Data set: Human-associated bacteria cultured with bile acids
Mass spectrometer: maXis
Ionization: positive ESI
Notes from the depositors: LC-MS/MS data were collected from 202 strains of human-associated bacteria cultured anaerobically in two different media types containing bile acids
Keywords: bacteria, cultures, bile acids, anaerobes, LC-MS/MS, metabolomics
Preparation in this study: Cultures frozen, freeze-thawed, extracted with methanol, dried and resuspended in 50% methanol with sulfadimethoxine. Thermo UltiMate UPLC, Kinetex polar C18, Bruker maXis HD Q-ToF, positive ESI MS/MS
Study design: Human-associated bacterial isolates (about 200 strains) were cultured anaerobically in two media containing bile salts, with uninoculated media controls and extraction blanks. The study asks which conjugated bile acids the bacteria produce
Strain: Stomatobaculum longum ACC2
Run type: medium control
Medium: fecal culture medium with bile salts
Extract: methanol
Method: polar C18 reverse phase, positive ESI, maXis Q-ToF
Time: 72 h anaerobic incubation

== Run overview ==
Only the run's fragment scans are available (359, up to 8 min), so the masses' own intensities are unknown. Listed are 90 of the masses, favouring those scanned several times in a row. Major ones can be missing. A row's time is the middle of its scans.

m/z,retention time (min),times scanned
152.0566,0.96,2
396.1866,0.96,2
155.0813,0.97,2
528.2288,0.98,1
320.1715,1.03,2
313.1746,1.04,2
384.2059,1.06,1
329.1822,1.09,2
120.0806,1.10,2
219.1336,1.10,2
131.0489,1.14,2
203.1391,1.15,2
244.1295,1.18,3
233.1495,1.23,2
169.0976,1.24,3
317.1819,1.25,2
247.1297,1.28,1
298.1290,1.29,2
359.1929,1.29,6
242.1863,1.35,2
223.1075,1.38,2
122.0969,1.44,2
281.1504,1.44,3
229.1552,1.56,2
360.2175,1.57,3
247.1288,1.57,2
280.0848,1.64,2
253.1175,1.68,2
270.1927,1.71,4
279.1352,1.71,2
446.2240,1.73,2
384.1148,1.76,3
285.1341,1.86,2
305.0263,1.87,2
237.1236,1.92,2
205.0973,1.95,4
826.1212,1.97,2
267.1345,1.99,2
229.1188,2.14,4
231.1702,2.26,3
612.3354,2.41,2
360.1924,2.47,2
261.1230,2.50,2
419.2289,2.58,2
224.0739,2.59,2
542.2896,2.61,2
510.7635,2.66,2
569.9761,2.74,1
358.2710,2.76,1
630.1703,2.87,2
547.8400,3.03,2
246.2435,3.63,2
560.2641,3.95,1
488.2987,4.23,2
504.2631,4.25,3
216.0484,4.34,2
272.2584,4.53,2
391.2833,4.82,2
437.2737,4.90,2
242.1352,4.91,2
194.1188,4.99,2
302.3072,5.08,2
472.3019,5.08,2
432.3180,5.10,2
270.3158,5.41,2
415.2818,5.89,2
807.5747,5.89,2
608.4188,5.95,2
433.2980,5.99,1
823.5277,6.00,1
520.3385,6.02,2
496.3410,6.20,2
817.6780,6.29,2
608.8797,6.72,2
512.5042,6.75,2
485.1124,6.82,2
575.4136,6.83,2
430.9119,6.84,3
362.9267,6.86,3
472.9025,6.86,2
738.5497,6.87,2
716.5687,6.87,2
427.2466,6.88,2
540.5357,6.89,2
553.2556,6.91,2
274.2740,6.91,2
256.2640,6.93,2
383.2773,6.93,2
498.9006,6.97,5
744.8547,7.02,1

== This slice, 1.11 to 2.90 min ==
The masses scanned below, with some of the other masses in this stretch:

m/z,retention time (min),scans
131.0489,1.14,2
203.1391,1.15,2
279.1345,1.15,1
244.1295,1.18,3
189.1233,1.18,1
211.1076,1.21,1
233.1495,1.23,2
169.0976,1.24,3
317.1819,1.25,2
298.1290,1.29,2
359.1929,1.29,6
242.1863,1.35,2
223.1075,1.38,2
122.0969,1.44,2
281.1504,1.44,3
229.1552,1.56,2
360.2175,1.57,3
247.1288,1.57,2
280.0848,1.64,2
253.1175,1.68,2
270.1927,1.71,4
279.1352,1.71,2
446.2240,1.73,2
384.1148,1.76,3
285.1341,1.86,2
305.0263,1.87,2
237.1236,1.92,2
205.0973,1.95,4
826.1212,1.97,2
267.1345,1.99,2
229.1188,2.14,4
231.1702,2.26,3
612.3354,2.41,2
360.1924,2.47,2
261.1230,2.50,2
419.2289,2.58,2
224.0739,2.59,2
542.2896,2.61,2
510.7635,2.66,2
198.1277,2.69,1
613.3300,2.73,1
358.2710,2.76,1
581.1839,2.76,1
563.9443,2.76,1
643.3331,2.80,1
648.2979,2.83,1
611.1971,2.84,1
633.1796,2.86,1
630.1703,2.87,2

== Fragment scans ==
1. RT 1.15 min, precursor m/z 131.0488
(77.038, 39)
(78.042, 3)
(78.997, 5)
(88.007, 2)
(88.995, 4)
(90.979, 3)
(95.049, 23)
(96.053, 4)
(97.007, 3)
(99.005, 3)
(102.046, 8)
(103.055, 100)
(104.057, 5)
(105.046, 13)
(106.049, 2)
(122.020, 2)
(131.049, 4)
Ion formula C9H7O+; adduct and structure open. A better scan would help confirm this.
Annotated peaks:
  131.049 C9H7O+ precursor
  103.055 C8H7+
  77.038 C6H5+

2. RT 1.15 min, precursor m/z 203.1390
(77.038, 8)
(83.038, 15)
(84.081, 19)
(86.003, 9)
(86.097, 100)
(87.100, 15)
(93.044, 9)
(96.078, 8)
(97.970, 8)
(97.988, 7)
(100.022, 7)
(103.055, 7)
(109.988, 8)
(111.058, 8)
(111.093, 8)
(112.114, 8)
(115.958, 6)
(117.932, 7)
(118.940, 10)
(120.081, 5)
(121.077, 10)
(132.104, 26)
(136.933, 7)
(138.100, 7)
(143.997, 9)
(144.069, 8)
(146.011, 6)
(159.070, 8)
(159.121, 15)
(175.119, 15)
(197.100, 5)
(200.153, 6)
C9H19N2O3+; most likely C9H18N2O3 as [M+H]+. No structure assigned. Likely class: Carboxylic acids and derivatives.
Annotated peaks:
  121.077 C7H9N2+
  120.081 C8H10N+
  103.055 C8H7+
  93.044 C5H5N2+
  86.097 C5H12N+
  84.081 C5H10N+
  77.038 C6H5+
Candidates for C9H18N2O3 [M+H]+, with the chance of each:
  H-Beta-Ala-Leu-OH, CC(C)CC(NC(=O)CCN)C(=O)O (0.10)
  Leu-ala, CC(C)CC(N)C(=O)NC(C)C(=O)O (0.05)
  Ala-Ile, CCC(C)C(NC(=O)C(C)N)C(=O)O (0.04)
  Ala-Leu, CC(C)CC(NC(=O)C(C)N)C(=O)O (0.03)
  other (0.78)

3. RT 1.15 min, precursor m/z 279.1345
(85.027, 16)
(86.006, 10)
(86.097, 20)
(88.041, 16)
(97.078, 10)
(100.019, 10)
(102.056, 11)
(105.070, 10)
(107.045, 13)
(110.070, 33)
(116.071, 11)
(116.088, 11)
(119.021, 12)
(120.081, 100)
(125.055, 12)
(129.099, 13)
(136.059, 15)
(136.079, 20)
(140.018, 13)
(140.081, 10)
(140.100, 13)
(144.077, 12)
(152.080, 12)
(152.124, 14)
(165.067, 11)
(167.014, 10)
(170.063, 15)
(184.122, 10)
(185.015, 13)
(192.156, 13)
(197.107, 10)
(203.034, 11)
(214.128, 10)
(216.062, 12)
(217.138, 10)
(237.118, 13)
Ion formula probably C14H19N2O4+. A better scan would help confirm this.

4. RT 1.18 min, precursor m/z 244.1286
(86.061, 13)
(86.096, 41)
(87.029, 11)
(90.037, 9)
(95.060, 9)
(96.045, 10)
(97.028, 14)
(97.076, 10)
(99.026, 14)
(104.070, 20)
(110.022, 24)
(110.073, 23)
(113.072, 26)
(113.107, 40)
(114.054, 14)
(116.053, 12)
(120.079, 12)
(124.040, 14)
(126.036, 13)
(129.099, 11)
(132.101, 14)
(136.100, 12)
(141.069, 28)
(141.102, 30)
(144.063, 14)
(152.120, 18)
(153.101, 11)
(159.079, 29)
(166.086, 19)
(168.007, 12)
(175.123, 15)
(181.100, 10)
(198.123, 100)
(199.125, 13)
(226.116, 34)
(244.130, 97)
Ion formula C10H18N3O4+; adduct and structure open. A better scan would help confirm this.
Annotated peaks:
  244.130 C10H18N3O4+ precursor
  198.123 C9H16N3O2+
  166.086 C9H12NO2+
  159.079 C9H9N3+•
  141.102 C7H13N2O+
  132.101 C6H14NO2+
  113.107 C6H13N2+
  113.072 C5H9N2O+
  104.070 C4H10NO2+
  97.076 C5H9N2+
  97.028 C5H5O2+
  96.045 C5H6NO+
  95.060 C5H7N2+
  86.096 C5H12N+
  86.061 C4H8NO+

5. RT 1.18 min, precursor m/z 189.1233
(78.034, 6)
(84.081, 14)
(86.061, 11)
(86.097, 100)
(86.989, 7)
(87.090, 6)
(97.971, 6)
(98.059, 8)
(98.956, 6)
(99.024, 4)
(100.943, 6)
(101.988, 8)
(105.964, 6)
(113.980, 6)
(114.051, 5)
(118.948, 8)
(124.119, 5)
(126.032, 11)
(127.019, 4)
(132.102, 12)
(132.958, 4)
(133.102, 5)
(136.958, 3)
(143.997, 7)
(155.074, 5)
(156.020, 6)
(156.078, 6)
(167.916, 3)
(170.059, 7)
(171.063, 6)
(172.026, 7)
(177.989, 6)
C8H17N2O3+; most likely C8H16N2O3 as [M+H]+. No structure assigned. Likely class: Carboxylic acids and derivatives.
Annotated peaks:
  132.102 C6H14NO2+
  86.097 C5H12N+
  84.081 C5H10N+
  78.034 C5H4N+

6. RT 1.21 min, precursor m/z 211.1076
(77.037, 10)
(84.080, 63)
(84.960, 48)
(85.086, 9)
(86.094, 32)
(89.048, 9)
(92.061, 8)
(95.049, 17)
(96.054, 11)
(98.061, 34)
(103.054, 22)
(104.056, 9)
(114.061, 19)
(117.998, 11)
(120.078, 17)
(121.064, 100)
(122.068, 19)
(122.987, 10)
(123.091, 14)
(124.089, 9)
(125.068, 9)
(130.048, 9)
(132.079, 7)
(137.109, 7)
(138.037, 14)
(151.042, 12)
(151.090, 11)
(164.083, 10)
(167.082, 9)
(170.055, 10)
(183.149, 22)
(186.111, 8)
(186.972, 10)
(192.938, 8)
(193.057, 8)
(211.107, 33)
C10H15N2O3+; most likely C10H14N2O3 as [M+H]+. No structure assigned. A better scan would help confirm this.
Annotated peaks:
  211.107 C10H15N2O3+ precursor
  167.082 C8H11N2O2+
  123.091 C7H11N2+
  121.064 C8H9O+
  103.054 C8H7+
  98.061 C5H8NO+
  95.049 C6H7O+
  84.080 C5H10N+

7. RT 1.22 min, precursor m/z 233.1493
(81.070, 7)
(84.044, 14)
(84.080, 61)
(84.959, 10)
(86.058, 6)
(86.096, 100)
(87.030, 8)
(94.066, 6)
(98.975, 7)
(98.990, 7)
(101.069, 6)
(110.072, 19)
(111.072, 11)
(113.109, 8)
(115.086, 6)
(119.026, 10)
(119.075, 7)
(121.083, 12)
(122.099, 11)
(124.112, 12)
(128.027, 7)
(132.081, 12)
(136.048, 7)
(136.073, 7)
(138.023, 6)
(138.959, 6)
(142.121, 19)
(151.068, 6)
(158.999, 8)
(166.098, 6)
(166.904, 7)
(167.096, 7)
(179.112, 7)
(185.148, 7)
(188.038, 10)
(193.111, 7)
Ion formula probably C10H21N2O4+.
Annotated peaks:
  132.081 C9H10N+
  124.112 C8H14N+
  115.086 C5H11N2O+
  94.066 C6H8N+
  86.096 C5H12N+
  84.080 C5H10N+
  84.044 C4H6NO+
  81.070 C6H9+

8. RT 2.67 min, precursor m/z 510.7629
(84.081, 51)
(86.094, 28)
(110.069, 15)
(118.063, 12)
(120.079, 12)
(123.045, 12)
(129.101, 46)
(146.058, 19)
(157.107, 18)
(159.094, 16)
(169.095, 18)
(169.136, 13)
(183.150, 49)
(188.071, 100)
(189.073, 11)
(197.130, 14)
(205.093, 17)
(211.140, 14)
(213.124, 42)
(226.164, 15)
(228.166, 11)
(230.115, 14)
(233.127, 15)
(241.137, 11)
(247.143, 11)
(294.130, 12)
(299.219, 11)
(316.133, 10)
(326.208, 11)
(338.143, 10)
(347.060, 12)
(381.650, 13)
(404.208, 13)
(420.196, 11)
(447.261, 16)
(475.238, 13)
Low-mass fragments fit 84.081 C5H10N+. Often a marker: 84.081 (lysine or pipecolate immonium); isomers are possible. No confident formula. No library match.

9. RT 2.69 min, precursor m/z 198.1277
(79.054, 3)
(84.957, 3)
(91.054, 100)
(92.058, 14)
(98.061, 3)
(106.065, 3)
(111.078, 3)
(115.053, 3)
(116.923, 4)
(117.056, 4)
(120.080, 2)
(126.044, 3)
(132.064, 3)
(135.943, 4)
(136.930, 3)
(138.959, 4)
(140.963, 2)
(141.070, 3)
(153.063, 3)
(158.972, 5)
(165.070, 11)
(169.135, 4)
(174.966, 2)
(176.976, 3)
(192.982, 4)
Ion formula C14H16N+; adduct and structure open. A better scan would help confirm this.
Annotated peaks:
  91.054 C7H7+

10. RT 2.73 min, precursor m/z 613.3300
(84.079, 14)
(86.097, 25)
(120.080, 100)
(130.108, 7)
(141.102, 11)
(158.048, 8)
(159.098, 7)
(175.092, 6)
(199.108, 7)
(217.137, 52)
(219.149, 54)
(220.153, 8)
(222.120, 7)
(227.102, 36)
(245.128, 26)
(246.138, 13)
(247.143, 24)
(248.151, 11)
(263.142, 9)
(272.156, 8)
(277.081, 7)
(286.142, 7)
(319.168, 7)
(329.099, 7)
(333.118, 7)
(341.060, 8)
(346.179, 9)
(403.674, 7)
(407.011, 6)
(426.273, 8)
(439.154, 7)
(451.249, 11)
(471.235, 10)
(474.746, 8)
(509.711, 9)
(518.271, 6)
Low-mass fragments fit 141.102 C7H13N2O+, 120.080 C8H10N+, 86.097 C5H12N+. Often a marker: 120.080 (phenylalanine immonium), 86.097 (leucine or isoleucine immonium); isomers are possible. No confident formula. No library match.

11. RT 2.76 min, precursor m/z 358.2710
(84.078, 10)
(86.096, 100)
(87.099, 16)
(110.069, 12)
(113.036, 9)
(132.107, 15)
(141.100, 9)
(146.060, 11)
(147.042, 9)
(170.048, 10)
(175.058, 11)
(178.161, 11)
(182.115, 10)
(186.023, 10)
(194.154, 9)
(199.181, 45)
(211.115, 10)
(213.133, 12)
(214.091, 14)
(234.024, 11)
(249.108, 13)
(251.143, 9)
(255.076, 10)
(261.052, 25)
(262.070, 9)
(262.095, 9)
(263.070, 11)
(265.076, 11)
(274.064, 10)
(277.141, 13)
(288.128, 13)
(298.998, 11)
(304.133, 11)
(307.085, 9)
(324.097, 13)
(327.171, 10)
Ion formula C18H36N3O4+; adduct and structure open. A better scan would help confirm this. Some main peaks are unassigned, so the spectrum may be mixed.

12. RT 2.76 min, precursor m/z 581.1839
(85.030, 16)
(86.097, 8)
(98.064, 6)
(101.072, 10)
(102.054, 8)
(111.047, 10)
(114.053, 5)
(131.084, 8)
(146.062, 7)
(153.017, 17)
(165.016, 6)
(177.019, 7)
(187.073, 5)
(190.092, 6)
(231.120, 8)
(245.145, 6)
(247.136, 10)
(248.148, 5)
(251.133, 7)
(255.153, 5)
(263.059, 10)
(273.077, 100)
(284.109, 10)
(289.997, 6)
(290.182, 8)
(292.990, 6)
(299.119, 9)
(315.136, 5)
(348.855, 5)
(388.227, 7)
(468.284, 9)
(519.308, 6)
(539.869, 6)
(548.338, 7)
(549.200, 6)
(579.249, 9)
Ion formula probably C27H33O14+. Likely class: Flavonoids.
Annotated peaks:
  273.077 C15H13O5+
  177.019 C9H5O4+
  153.017 C7H5O4+

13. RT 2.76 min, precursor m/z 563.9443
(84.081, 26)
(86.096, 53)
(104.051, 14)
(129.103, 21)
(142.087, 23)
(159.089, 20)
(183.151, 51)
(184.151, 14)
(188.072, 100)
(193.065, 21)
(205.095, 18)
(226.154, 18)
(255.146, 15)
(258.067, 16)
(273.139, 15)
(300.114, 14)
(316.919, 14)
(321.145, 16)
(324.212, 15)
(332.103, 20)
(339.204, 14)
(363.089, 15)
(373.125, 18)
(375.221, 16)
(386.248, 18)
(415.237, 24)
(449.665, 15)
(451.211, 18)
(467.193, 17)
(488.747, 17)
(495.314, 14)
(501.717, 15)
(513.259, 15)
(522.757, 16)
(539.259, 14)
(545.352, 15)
Low-mass fragments fit 129.103 C6H13N2O+, 86.096 C5H12N+, 84.081 C5H10N+. Often a marker: 86.096 (leucine or isoleucine immonium), 84.081 (lysine or pipecolate immonium); isomers are possible. No confident formula. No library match.

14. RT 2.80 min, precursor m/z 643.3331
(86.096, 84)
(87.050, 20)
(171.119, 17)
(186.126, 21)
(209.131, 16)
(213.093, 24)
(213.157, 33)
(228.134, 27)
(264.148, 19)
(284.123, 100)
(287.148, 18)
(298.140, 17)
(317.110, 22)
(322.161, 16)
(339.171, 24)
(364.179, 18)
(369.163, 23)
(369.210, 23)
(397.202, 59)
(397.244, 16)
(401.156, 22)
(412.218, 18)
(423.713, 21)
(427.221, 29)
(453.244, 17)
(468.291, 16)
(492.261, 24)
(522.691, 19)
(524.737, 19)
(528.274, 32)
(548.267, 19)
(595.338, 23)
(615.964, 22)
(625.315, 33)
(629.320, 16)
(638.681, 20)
Low-mass fragments fit 86.096 C5H12N+. Often a marker: 86.096 (leucine or isoleucine immonium); isomers are possible. No confident formula. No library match.

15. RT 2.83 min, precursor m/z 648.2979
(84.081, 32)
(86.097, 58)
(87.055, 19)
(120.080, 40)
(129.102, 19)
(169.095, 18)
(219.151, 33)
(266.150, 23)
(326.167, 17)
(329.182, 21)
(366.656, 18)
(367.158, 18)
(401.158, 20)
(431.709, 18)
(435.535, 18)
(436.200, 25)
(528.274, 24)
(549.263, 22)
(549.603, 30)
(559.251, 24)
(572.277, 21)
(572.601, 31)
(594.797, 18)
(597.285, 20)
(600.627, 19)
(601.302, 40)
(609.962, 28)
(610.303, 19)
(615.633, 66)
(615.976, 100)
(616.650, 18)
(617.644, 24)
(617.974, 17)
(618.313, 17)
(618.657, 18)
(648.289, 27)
Low-mass fragments fit 87.055 C3H7N2O+, 86.097 C5H12N+, 84.081 C5H10N+. Often a marker: 86.097 (leucine or isoleucine immonium), 84.081 (lysine or pipecolate immonium); isomers are possible. No confident formula. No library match.

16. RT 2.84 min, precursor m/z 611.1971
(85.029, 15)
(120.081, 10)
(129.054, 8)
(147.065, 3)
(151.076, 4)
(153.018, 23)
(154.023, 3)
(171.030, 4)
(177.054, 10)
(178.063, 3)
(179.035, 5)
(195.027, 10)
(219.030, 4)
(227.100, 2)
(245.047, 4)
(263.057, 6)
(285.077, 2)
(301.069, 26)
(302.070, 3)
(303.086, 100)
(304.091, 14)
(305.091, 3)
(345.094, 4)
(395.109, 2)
Putatively Neohesperidin (C28H34O15, [M+H]+): COc1ccc(C2CC(=O)c3c(O)cc(OC4OC(CO)C(O)C(O)C4OC4OC(C)C(O)C(O)C4O)cc3O2)cc1O Alternative with the same formula: Hesperidin (COc1ccc(C2CC(=O)c3c(O)cc(OC4OC(COC5OC(C)C(O)C(O)C5O)C(O)C(O)C4O)cc3O2)cc1O). Compound class: Flavonoids.
Annotated peaks:
  303.086 C16H15O6+
  301.069 C16H13O6+
  285.077 C16H13O5+
  219.030 C11H7O5+
  179.035 C9H7O4+
  177.054 C10H9O3+
  171.030 C7H7O5+
  153.018 C7H5O4+
  151.076 C9H11O2+
  129.054 C6H9O3+
  85.029 C4H5O2+

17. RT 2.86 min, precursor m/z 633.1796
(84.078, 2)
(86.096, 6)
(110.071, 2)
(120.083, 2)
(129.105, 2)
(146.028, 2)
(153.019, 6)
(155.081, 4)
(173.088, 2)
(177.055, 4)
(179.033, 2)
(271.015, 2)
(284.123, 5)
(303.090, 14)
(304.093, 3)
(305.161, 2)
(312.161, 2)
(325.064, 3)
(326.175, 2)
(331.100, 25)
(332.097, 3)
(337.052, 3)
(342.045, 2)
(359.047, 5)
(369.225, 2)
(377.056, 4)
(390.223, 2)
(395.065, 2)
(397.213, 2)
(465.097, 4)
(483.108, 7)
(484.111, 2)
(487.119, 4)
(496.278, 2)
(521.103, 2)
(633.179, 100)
Appears at about the same time as scan 16, and together they fit one molecule, C28H34O15, as [M+H]+ there and [M+Na]+ here. From this scan alone: Mass differences fit C6H10O4 to 487.119. Low-mass fragments fit 110.071 C5H8N3+, 86.096 C5H12N+. Often a marker: 86.096 (leucine or isoleucine immonium); isomers are possible. No confident formula. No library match.

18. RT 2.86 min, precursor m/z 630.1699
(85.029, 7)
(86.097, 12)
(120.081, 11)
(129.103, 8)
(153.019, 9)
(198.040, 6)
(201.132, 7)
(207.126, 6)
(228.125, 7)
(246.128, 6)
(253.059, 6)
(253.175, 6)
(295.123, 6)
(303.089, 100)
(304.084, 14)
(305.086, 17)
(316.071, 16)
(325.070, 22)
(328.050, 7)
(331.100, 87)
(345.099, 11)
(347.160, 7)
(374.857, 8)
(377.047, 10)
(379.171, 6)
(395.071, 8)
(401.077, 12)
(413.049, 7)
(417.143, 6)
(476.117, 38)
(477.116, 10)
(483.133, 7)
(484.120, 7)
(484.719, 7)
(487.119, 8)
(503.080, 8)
Low-mass fragments fit 129.103 C6H13N2O+, 120.081 C8H10N+, 86.097 C5H12N+, 85.029 C4H5O2+. No confident formula. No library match.

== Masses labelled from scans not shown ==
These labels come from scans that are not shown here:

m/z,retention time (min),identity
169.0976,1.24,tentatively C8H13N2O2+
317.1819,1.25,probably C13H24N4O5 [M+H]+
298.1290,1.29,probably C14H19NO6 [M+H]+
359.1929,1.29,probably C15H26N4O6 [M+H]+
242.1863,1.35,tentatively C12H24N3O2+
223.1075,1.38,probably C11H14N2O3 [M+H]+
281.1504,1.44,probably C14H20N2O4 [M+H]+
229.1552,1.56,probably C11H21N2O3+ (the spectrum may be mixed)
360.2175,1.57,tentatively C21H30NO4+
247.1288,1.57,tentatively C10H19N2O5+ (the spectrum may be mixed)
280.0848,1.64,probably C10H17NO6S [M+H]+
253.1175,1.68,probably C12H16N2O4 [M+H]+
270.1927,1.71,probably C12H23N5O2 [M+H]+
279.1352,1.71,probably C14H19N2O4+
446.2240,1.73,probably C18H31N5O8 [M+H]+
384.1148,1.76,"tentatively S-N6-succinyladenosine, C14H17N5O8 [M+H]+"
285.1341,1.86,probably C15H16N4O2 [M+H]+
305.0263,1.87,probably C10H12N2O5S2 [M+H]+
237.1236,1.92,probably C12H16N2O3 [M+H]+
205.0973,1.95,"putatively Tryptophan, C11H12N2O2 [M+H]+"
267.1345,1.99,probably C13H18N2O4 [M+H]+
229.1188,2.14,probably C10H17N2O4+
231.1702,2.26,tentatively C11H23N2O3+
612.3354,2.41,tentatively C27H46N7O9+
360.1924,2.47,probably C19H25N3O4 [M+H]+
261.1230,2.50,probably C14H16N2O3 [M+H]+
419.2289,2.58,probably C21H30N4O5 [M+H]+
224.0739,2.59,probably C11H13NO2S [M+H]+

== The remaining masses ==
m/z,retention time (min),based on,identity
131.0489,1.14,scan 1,probably C9H7O+
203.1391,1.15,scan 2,probably C9H18N2O3 [M+H]+
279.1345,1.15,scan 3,tentatively C14H19N2O4+
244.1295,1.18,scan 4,probably C10H18N3O4+
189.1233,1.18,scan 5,probably C8H16N2O3 [M+H]+
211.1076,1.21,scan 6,probably C10H14N2O3 [M+H]+
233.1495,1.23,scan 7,tentatively C10H21N2O4+
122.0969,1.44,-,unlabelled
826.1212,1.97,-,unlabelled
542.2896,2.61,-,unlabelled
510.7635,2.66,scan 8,unlabelled
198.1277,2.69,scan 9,probably C14H16N+
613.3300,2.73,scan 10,unlabelled
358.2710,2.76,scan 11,probably C18H36N3O4+ (the spectrum may be mixed)
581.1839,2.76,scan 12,tentatively C27H33O14+
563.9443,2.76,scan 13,unlabelled
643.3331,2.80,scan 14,unlabelled
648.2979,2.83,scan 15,unlabelled
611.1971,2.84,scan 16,"putatively Neohesperidin or an isomer, C28H34O15 [M+H]+"
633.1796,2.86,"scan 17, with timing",probably [M+Na]+ of the molecule that gives 611.1971 (putatively Neohesperidin or an isomer)
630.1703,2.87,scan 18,unlabelled

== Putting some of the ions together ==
- At 2.84 min, 2 masses probably come from one molecule, putatively Neohesperidin or an isomer (C28H34O15): 611.1971 [M+H]+ and 633.1796 [M+Na]+.